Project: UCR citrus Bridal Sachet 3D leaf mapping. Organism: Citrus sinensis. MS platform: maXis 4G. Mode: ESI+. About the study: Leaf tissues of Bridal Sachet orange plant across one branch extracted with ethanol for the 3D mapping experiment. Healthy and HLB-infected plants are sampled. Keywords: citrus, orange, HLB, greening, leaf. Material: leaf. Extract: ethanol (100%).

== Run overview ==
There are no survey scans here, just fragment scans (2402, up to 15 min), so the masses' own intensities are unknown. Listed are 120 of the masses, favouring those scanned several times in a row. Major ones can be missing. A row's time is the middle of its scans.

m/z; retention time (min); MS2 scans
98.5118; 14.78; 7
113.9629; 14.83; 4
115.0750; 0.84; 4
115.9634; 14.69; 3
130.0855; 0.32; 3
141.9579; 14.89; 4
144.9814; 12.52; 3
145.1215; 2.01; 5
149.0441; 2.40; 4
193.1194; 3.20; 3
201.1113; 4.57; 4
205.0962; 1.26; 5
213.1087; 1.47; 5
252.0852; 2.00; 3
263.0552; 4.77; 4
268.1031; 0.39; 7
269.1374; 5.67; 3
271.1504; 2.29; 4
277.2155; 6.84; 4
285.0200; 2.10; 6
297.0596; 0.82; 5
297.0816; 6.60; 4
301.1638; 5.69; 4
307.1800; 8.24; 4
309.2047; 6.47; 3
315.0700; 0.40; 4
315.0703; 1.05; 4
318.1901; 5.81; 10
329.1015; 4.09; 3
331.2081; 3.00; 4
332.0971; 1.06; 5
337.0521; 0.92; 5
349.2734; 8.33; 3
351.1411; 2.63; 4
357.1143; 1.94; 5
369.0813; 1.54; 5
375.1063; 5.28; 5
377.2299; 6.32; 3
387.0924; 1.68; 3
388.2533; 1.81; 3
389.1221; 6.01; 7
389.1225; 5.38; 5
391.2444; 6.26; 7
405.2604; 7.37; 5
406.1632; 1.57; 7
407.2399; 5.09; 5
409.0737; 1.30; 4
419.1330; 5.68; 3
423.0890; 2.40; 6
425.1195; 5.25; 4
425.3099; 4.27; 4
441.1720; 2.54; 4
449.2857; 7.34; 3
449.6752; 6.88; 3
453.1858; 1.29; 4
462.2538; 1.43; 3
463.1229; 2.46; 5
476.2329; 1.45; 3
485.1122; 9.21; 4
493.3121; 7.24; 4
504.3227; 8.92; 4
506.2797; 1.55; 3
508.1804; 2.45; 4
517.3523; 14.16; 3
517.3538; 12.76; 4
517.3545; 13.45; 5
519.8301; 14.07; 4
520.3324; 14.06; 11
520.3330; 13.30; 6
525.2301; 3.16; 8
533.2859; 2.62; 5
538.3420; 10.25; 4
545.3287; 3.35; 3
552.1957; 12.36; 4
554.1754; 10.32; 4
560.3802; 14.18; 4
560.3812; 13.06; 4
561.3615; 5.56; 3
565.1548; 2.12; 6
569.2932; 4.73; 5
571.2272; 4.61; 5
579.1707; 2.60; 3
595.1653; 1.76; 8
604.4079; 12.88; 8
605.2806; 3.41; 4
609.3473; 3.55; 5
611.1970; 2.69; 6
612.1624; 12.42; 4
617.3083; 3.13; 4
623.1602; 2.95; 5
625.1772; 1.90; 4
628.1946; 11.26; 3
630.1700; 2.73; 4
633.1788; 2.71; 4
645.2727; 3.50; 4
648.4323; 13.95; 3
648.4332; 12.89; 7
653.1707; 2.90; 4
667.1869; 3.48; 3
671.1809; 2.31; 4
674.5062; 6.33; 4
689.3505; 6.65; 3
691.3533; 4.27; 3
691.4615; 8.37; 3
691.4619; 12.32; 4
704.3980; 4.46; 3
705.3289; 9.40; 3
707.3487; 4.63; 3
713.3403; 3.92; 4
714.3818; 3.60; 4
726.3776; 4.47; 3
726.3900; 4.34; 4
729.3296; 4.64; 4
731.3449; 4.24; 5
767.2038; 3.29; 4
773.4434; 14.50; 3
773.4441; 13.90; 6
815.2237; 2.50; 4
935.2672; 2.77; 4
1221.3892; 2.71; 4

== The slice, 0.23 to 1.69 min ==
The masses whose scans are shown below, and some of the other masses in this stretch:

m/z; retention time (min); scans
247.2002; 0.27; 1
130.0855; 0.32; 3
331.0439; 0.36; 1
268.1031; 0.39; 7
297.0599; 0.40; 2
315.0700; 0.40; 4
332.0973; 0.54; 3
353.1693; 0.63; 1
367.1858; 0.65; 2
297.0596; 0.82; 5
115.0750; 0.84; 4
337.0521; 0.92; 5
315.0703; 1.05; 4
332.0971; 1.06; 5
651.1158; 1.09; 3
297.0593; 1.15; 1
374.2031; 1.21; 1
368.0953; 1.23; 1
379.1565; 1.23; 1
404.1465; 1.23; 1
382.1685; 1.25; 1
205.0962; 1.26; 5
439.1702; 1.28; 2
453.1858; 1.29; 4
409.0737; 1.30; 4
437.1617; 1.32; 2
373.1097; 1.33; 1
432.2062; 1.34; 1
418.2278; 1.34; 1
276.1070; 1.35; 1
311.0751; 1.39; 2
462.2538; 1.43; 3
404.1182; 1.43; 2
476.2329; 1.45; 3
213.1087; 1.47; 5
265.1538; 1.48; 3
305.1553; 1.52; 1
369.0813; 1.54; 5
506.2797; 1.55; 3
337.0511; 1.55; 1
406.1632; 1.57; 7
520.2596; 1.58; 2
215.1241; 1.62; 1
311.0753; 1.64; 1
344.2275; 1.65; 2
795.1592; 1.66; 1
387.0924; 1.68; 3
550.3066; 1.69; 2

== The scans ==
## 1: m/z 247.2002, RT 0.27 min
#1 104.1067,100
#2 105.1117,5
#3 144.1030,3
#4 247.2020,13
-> Low-mass fragments fit 104.1067 C5H14NO+. Often a marker: 104.1067 (choline); isomers are possible. Candidate ion formulas, none certain: C12H27N2O3+, score 0.12.

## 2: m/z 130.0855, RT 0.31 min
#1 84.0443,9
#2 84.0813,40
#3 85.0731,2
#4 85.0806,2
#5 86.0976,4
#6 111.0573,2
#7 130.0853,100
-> Tentatively Pipecolic acid, O=C(O)C1CCCCN1 (C6H11NO2, [M+H]+). Class: Carboxylic acids and derivatives.
Peak assignments: 84.0443 C4H6NO+ loss of C2H6O; 84.0813 C5H10N+ loss of CH2O2; 86.0976 C5H12N+ loss of CO2; 130.0853 precursor
Chance of each structure for C6H11NO2 [M+H]+: Pipecolic acid, O=C(O)C1CCCCN1, p=0.68; not listed, p=0.32

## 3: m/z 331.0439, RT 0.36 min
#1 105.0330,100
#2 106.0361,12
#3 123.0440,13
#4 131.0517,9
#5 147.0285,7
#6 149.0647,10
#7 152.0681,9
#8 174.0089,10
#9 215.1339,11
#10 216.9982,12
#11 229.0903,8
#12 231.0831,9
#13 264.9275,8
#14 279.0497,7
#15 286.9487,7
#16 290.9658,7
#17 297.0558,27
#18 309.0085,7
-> Precursor loses H2S to 297.0558.

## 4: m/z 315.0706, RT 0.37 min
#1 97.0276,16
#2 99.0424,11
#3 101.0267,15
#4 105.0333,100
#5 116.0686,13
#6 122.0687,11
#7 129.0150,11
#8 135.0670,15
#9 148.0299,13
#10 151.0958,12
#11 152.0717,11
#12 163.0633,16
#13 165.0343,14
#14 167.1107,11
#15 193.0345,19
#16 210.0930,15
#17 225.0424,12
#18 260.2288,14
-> Tentative composition C14H11N4O5+. This scan alone may not settle the call.
Peak assignments: 97.0276 C5H5O2+; 105.0333 C7H5O+; 135.0670 C6H7N4+; 193.0345 C7H5N4O3+

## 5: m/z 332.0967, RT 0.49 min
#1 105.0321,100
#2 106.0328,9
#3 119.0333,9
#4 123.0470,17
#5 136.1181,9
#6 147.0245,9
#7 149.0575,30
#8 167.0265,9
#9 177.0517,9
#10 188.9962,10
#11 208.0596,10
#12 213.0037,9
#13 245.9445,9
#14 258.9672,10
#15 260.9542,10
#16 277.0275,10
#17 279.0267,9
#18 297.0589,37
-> Likely formula C13H14O9 ([M+NH4]+, ion C13H18NO9+). This scan alone may not settle the call.
Peak assignments: 105.0321 C7H5O+; 119.0333 C4H7O4+; 208.0596 C10H10NO4+; 213.0037 C8H5O7+; 297.0589 C13H13O8+ loss of H2O + NH3
Chance of each structure for C13H14O9 [M+NH4]+: 2-benzoyloxy-3,4,5-trihydroxyhexanedioic acid, O=C(OC(C(=O)O)C(O)C(O)C(O)C(=O)O)c1ccccc1, p=0.45; O=C(OC(C(O)C(=O)O)C(O)C(O)C(=O)O)c1ccccc1 (in silico), p=0.04; not listed, p=0.51

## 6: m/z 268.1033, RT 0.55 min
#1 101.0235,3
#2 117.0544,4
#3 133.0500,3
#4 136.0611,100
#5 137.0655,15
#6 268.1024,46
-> Likely Adenosine, Nc1ncnc2c1ncn2C1OC(CO)C(O)C1O (C10H13N5O4, [M+H]+).
Peak assignments: 117.0544 C5H9O3+; 136.0611 C5H6N5+ protonated adenine; 268.1024 precursor
Chance of each structure for C10H13N5O4 [M+H]+: Adenosine, Nc1ncnc2c1ncn2C1OC(CO)C(O)C1O, p=0.78; not listed, p=0.22

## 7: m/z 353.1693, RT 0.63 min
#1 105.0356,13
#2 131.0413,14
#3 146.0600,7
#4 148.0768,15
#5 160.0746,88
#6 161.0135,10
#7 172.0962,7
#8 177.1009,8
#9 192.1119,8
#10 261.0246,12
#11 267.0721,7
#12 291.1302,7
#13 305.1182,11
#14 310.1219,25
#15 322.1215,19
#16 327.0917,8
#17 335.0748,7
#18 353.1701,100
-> Composition C17H25N2O6+; not identified further. This scan alone may not settle the call.

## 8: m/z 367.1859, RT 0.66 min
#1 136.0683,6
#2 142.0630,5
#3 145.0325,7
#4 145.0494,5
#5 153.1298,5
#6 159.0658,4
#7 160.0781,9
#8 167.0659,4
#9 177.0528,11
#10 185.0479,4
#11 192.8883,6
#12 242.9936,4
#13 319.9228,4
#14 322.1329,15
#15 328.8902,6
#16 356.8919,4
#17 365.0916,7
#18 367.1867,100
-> Composition C18H27N2O6+; not identified further. This scan alone may not settle the call.

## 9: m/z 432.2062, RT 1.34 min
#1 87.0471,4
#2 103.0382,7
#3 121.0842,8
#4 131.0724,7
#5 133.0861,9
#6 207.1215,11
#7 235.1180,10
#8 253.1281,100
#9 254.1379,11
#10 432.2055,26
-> Likely formula C16H30O12 ([M+NH4]+, ion C16H34NO12+).
Peak assignments: 103.0382 C4H7O3+; 121.0842 C5H13O3+; 133.0861 C6H13O3+; 207.1215 C9H19O5+; 235.1180 C10H19O6+; 253.1281 C10H21O7+; 254.1379 C13H20NO4+; 432.2055 precursor

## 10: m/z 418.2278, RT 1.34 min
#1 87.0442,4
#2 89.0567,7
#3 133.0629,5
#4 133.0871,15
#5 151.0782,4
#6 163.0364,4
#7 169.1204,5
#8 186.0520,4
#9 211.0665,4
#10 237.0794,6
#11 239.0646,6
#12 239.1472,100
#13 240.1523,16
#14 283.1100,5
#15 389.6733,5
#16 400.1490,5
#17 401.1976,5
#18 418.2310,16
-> Likely formula C16H32O11 ([M+NH4]+, ion C16H36NO11+). Class: Organooxygen compounds. This scan alone may not settle the call.
Peak assignments: 87.0442 C4H7O2+; 133.0629 C9H9O+; 169.1204 C10H17O2+; 239.1472 C10H23O6+; 401.1976 C16H33O11+ loss of NH3; 418.2310 precursor
Chance of each structure for C16H32O11 [M+NH4]+: OCCOCCOCCOCCOCCOC1OC(CO)C(O)C(O)C1O (in silico), p=0.18; not listed, p=0.82

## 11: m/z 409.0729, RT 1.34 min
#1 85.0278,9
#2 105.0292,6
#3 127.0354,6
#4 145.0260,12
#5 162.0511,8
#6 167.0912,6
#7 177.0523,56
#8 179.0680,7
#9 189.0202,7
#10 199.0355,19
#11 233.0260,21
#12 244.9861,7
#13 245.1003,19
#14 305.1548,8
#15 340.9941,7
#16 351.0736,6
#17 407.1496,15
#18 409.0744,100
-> Likely O-Feruloylgalactaric acid, COc1cc(C=CC(=O)OC(C(=O)O)C(O)C(O)C(O)C(=O)O)ccc1O (C16H18O11, [M+Na]+). Class: Organooxygen compounds. This scan alone may not settle the call.
Peak assignments: 85.0278 C4H5O2+; 105.0292 C5H6NaO+; 127.0354 C4H8NaO3+; 145.0260 C7H6NaO2+; 199.0355 C10H8NaO3+; 233.0260 C6H10NaO8+; 409.0744 precursor
Chance of each structure for C16H18O11 [M+Na]+: O-Feruloylgalactaric acid, COc1cc(C=CC(=O)OC(C(=O)O)C(O)C(O)C(O)C(=O)O)ccc1O, p=0.80; not listed, p=0.20

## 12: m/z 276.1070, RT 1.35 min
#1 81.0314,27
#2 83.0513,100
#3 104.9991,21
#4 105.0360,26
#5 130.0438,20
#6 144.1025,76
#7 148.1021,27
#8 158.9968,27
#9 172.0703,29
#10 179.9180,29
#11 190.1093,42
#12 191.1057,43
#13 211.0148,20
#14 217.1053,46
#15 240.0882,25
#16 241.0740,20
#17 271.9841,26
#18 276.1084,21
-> Tentative composition C11H18NO7+. This scan alone may not settle the call.

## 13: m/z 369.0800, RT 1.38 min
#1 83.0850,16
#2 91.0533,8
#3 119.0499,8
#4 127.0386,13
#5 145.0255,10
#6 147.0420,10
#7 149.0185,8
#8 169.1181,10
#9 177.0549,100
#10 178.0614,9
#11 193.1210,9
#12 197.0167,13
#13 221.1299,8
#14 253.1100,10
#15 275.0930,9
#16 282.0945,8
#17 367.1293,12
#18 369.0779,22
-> Tentative composition C16H17O10+. This scan alone may not settle the call.
Peak assignments: 83.0850 C6H11+; 91.0533 C7H7+; 119.0499 C8H7O+; 127.0386 C6H7O3+; 147.0420 C9H7O2+; 177.0549 C10H9O3+; 369.0779 precursor

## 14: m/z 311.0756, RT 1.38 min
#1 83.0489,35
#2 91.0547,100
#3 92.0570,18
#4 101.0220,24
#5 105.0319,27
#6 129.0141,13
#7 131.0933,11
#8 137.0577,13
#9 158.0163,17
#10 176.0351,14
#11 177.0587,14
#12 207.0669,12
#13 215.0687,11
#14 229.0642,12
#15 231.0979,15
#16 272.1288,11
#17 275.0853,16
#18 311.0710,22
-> Tentative composition C14H15O8+. This scan alone may not settle the call.
Peak assignments: 83.0489 C5H7O+; 91.0547 C7H7+; 101.0220 C4H5O3+; 105.0319 C7H5O+; 137.0577 C8H9O2+; 215.0687 C13H11O3+ loss of CH4O5

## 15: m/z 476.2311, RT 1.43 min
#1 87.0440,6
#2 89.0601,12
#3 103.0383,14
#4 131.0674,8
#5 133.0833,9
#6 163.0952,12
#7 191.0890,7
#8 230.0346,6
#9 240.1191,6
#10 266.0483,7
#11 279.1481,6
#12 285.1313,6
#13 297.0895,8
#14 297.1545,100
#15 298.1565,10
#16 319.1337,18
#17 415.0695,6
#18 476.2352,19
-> Tentative composition C18H38NO13+. This scan alone may not settle the call.
Peak assignments: 87.0440 C4H7O2+; 89.0601 C4H9O2+; 103.0383 C4H7O3+; 163.0952 C7H15O4+; 191.0890 C8H15O5+; 297.1545 C12H25O8+; 476.2352 precursor

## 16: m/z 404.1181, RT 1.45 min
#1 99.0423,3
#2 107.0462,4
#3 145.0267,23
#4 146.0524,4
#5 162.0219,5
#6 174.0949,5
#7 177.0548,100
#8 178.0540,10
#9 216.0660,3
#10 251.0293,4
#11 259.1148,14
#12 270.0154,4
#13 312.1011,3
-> Likely O-Feruloylgalactaric acid, COc1cc(C=CC(=O)OC(C(=O)O)C(O)C(O)C(O)C(=O)O)ccc1O (C16H18O11, [M+NH4]+).
Peak assignments: 145.0267 C9H5O2+; 177.0548 C10H9O3+ feruloyl acylium; 259.1148 C12H19O6+
Chance of each structure for C16H18O11 [M+NH4]+: O-Feruloylgalactaric acid, COc1cc(C=CC(=O)OC(C(=O)O)C(O)C(O)C(O)C(=O)O)ccc1O, p=0.77; not listed, p=0.23

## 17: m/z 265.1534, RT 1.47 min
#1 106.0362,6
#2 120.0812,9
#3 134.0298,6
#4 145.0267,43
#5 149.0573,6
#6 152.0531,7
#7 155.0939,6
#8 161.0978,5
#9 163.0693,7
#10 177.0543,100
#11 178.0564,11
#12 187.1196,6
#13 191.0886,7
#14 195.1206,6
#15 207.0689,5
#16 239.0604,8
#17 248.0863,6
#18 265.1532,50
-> Likely Feruloylputrescine, COc1cc(C=CC(=O)NCCCCN)ccc1O (C14H20N2O3, [M+H]+). This scan alone may not settle the call.
Peak assignments: 120.0812 C8H10N+; 145.0267 C9H5O2+; 177.0543 C10H9O3+ feruloyl acylium; 265.1532 precursor
Chance of each structure for C14H20N2O3 [M+H]+: Feruloylputrescine, COc1cc(C=CC(=O)NCCCCN)ccc1O, p=0.72; COc1ccc(C=CC(=O)NCCCCN)cc1O, p=0.06; not listed, p=0.22

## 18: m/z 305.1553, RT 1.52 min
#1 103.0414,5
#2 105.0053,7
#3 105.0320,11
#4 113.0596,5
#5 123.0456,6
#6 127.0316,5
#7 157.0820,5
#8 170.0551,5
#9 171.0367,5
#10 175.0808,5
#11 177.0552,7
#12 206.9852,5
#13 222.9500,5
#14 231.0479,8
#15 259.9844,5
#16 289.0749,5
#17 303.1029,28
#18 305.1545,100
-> Tentative composition C12H26NaO7+. This ion alone may not settle the call.

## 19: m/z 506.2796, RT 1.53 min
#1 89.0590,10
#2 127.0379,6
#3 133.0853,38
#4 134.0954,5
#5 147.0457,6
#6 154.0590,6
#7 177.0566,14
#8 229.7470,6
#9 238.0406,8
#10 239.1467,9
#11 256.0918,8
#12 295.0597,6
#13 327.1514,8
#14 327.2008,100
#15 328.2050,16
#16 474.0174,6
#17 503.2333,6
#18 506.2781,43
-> Likely formula C20H40O13 ([M+NH4]+, ion C20H44NO13+). Class: Organooxygen compounds. This scan alone may not settle the call.
Peak assignments: 89.0590 C4H9O2+; 127.0379 C6H7O3+; 133.0853 C6H13O3+; 239.1467 C10H23O6+; 327.2008 C14H31O8+; 506.2781 precursor
Chance of each structure for C20H40O13 [M+NH4]+: OCCOCCOCCOCCOCCOCCOCCOC1OC(CO)C(O)C(O)C1O (in silico), p=0.16; not listed, p=0.84

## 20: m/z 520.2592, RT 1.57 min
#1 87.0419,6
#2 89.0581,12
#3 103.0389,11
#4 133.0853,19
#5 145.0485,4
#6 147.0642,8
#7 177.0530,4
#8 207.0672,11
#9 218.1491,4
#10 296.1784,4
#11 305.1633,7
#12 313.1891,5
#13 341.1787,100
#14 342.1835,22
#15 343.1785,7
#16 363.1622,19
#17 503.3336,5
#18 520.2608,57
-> Tentative composition C20H42NO14+.
Peak assignments: 89.0581 C4H9O2+; 103.0389 C4H7O3+; 133.0853 C6H13O3+; 145.0485 C6H9O4+; 147.0642 C6H11O4+; 177.0530 C10H9O3+; 341.1787 C14H29O9+; 520.2608 precursor
Chance of each structure for C20H38O14 [M+NH4]+: O=C(O)COCCOCCOCCOCCOCCOCCOC1OC(CO)C(O)C(O)C1O (in silico), p=0.16; not listed, p=0.84

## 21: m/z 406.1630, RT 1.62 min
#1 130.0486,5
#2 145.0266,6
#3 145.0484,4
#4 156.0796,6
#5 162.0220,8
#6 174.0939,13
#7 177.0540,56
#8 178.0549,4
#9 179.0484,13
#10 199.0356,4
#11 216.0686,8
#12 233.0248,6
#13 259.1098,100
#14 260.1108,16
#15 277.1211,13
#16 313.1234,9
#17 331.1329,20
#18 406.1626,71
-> Tentative composition C24H24NO5+. This scan alone may not settle the call.
Peak assignments: 130.0486 C5H8NO3+; 145.0266 C9H5O2+; 145.0484 C6H9O4+; 156.0796 C11H10N+; 177.0540 C10H9O3+; 179.0484 C13H7O+; 259.1098 C19H15O+; 277.1211 C19H17O2+; 313.1234 C22H17O2+ loss of C2H7NO3; 331.1329 C22H19O3+ loss of C2H5NO2; 406.1626 precursor

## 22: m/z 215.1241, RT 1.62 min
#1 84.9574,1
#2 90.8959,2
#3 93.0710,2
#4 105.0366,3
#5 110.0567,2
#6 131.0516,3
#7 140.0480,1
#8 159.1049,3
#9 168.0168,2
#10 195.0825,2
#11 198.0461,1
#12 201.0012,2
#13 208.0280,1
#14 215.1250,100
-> Composition C9H20NaO4+; not identified further. This ion alone may not settle the call.

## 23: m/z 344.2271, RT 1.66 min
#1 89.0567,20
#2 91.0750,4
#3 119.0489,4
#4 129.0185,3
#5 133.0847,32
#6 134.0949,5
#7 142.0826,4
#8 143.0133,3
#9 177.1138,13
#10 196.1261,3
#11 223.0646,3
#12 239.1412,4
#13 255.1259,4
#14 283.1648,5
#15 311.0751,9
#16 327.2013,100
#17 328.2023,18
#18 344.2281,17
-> Likely heptaethylene glycol, OCCOCCOCCOCCOCCOCCOCCO (C14H30O8, [M+NH4]+).
Peak assignments: 91.0750 C4H11O2+ from *CCOCCO; 119.0489 C8H7O+; 133.0847 C6H13O3+ from *CCOCCOCCO; 327.2013 C14H31O8+ loss of NH3; 344.2281 precursor
Chance of each structure for C14H30O8 [M+NH4]+: heptaethylene glycol, OCCOCCOCCOCCOCCOCCOCCO, p=0.89; not listed, p=0.11

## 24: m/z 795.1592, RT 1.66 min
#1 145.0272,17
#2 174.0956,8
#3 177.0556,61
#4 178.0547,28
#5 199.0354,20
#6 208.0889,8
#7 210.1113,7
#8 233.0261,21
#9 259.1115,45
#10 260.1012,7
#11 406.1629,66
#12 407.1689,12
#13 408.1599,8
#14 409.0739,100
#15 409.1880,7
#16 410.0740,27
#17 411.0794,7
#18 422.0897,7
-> Likely O-Feruloylgalactaric acid, COc1cc(C=CC(=O)OC(C(=O)O)C(O)C(O)C(O)C(=O)O)ccc1O (C16H18O11, [2M+Na]+). Class: Organooxygen compounds. This ion alone may not settle the call.
Peak assignments: 145.0272 C9H5O2+; 177.0556 C10H9O3+ feruloyl acylium; 199.0354 C10H8NaO3+; 259.1115 C19H15O+

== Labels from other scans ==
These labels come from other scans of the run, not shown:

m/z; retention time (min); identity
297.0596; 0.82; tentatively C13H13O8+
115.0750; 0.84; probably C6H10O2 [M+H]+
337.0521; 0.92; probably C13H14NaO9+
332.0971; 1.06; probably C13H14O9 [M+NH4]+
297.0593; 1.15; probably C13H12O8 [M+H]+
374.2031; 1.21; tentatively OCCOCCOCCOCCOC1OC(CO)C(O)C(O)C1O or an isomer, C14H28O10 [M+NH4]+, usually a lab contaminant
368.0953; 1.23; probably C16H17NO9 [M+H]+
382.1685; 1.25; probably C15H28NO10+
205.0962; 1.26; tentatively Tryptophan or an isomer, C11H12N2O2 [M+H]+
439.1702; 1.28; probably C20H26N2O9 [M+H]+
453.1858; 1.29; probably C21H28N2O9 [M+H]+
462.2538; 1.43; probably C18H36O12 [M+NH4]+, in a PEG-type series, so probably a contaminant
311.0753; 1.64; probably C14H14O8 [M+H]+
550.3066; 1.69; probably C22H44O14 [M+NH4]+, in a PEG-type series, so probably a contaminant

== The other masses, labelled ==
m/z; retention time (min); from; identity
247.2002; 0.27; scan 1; not assigned
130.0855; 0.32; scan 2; tentatively Pipecolic acid, C6H11NO2 [M+H]+
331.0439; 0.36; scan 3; not assigned
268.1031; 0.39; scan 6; likely Adenosine, C10H13N5O4 [M+H]+
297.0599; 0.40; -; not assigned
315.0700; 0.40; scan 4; tentatively C14H11N4O5+
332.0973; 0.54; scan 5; probably C13H14O9 [M+NH4]+
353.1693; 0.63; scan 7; probably C17H25N2O6+
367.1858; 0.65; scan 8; probably C18H27N2O6+
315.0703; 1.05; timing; probably [M+H]+ of the molecule that gives 332.0971 (C13H14O9)
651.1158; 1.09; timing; probably [2M+Na]+ of the molecule that gives 332.0971 (C13H14O9)
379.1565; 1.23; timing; probably [M+Na]+ of the molecule that gives 374.2031 (tentatively OCCOCCOCCOCCOC1OC(CO)C(O)C(O)C1O or an isomer), usually a lab contaminant
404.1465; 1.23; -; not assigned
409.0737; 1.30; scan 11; likely O-Feruloylgalactaric acid, C16H18O11 [M+Na]+
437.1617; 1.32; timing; probably [M+Na]+ of the molecule that gives 432.2062 (C16H30O12)
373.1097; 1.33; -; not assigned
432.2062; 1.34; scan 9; probably C16H30O12 [M+NH4]+
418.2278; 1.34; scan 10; probably C16H32O11 [M+NH4]+, in a PEG-type series, so probably a contaminant
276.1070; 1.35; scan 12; tentatively C11H18NO7+
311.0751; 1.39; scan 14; tentatively C14H15O8+
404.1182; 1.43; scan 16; likely O-Feruloylgalactaric acid, C16H18O11 [M+NH4]+
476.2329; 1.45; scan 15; tentatively C18H38NO13+
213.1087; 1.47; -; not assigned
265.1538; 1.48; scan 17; likely Feruloylputrescine, C14H20N2O3 [M+H]+
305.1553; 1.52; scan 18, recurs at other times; tentatively C12H26NaO7+ (perhaps background, or a peak's tail)
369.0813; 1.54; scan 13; tentatively C16H17O10+
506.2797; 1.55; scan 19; probably C20H40O13 [M+NH4]+, in a PEG-type series, so probably a contaminant
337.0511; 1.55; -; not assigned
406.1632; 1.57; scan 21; tentatively C24H24NO5+
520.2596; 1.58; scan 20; tentatively C20H42NO14+
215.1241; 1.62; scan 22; probably C9H20NaO4+
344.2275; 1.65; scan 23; likely heptaethylene glycol, C14H30O8 [M+NH4]+, usually a lab contaminant
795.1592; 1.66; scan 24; likely O-Feruloylgalactaric acid, C16H18O11 [2M+Na]+
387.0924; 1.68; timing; probably [M+H]+ of the molecule that gives 795.1592 (likely O-Feruloylgalactaric acid)

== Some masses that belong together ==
- At 1.06 min, 3 masses probably come from one molecule, C13H14O9: 332.0971 [M+NH4]+, 315.0703 [M+H]+ and 651.1158 [2M+Na]+.
- At 1.21 min, 2 masses probably come from one molecule, tentatively OCCOCCOCCOCCOC1OC(CO)C(O)C(O)C1O or an isomer (C14H28O10), usually a lab contaminant: 374.2031 [M+NH4]+ and 379.1565 [M+Na]+.
- At 1.34 min, 2 masses probably come from one molecule, C16H30O12: 432.2062 [M+NH4]+ and 437.1617 [M+Na]+.
- At 1.66 min, 2 masses probably come from one molecule, likely O-Feruloylgalactaric acid (C16H18O11): 795.1592 [2M+Na]+ and 387.0924 [M+H]+.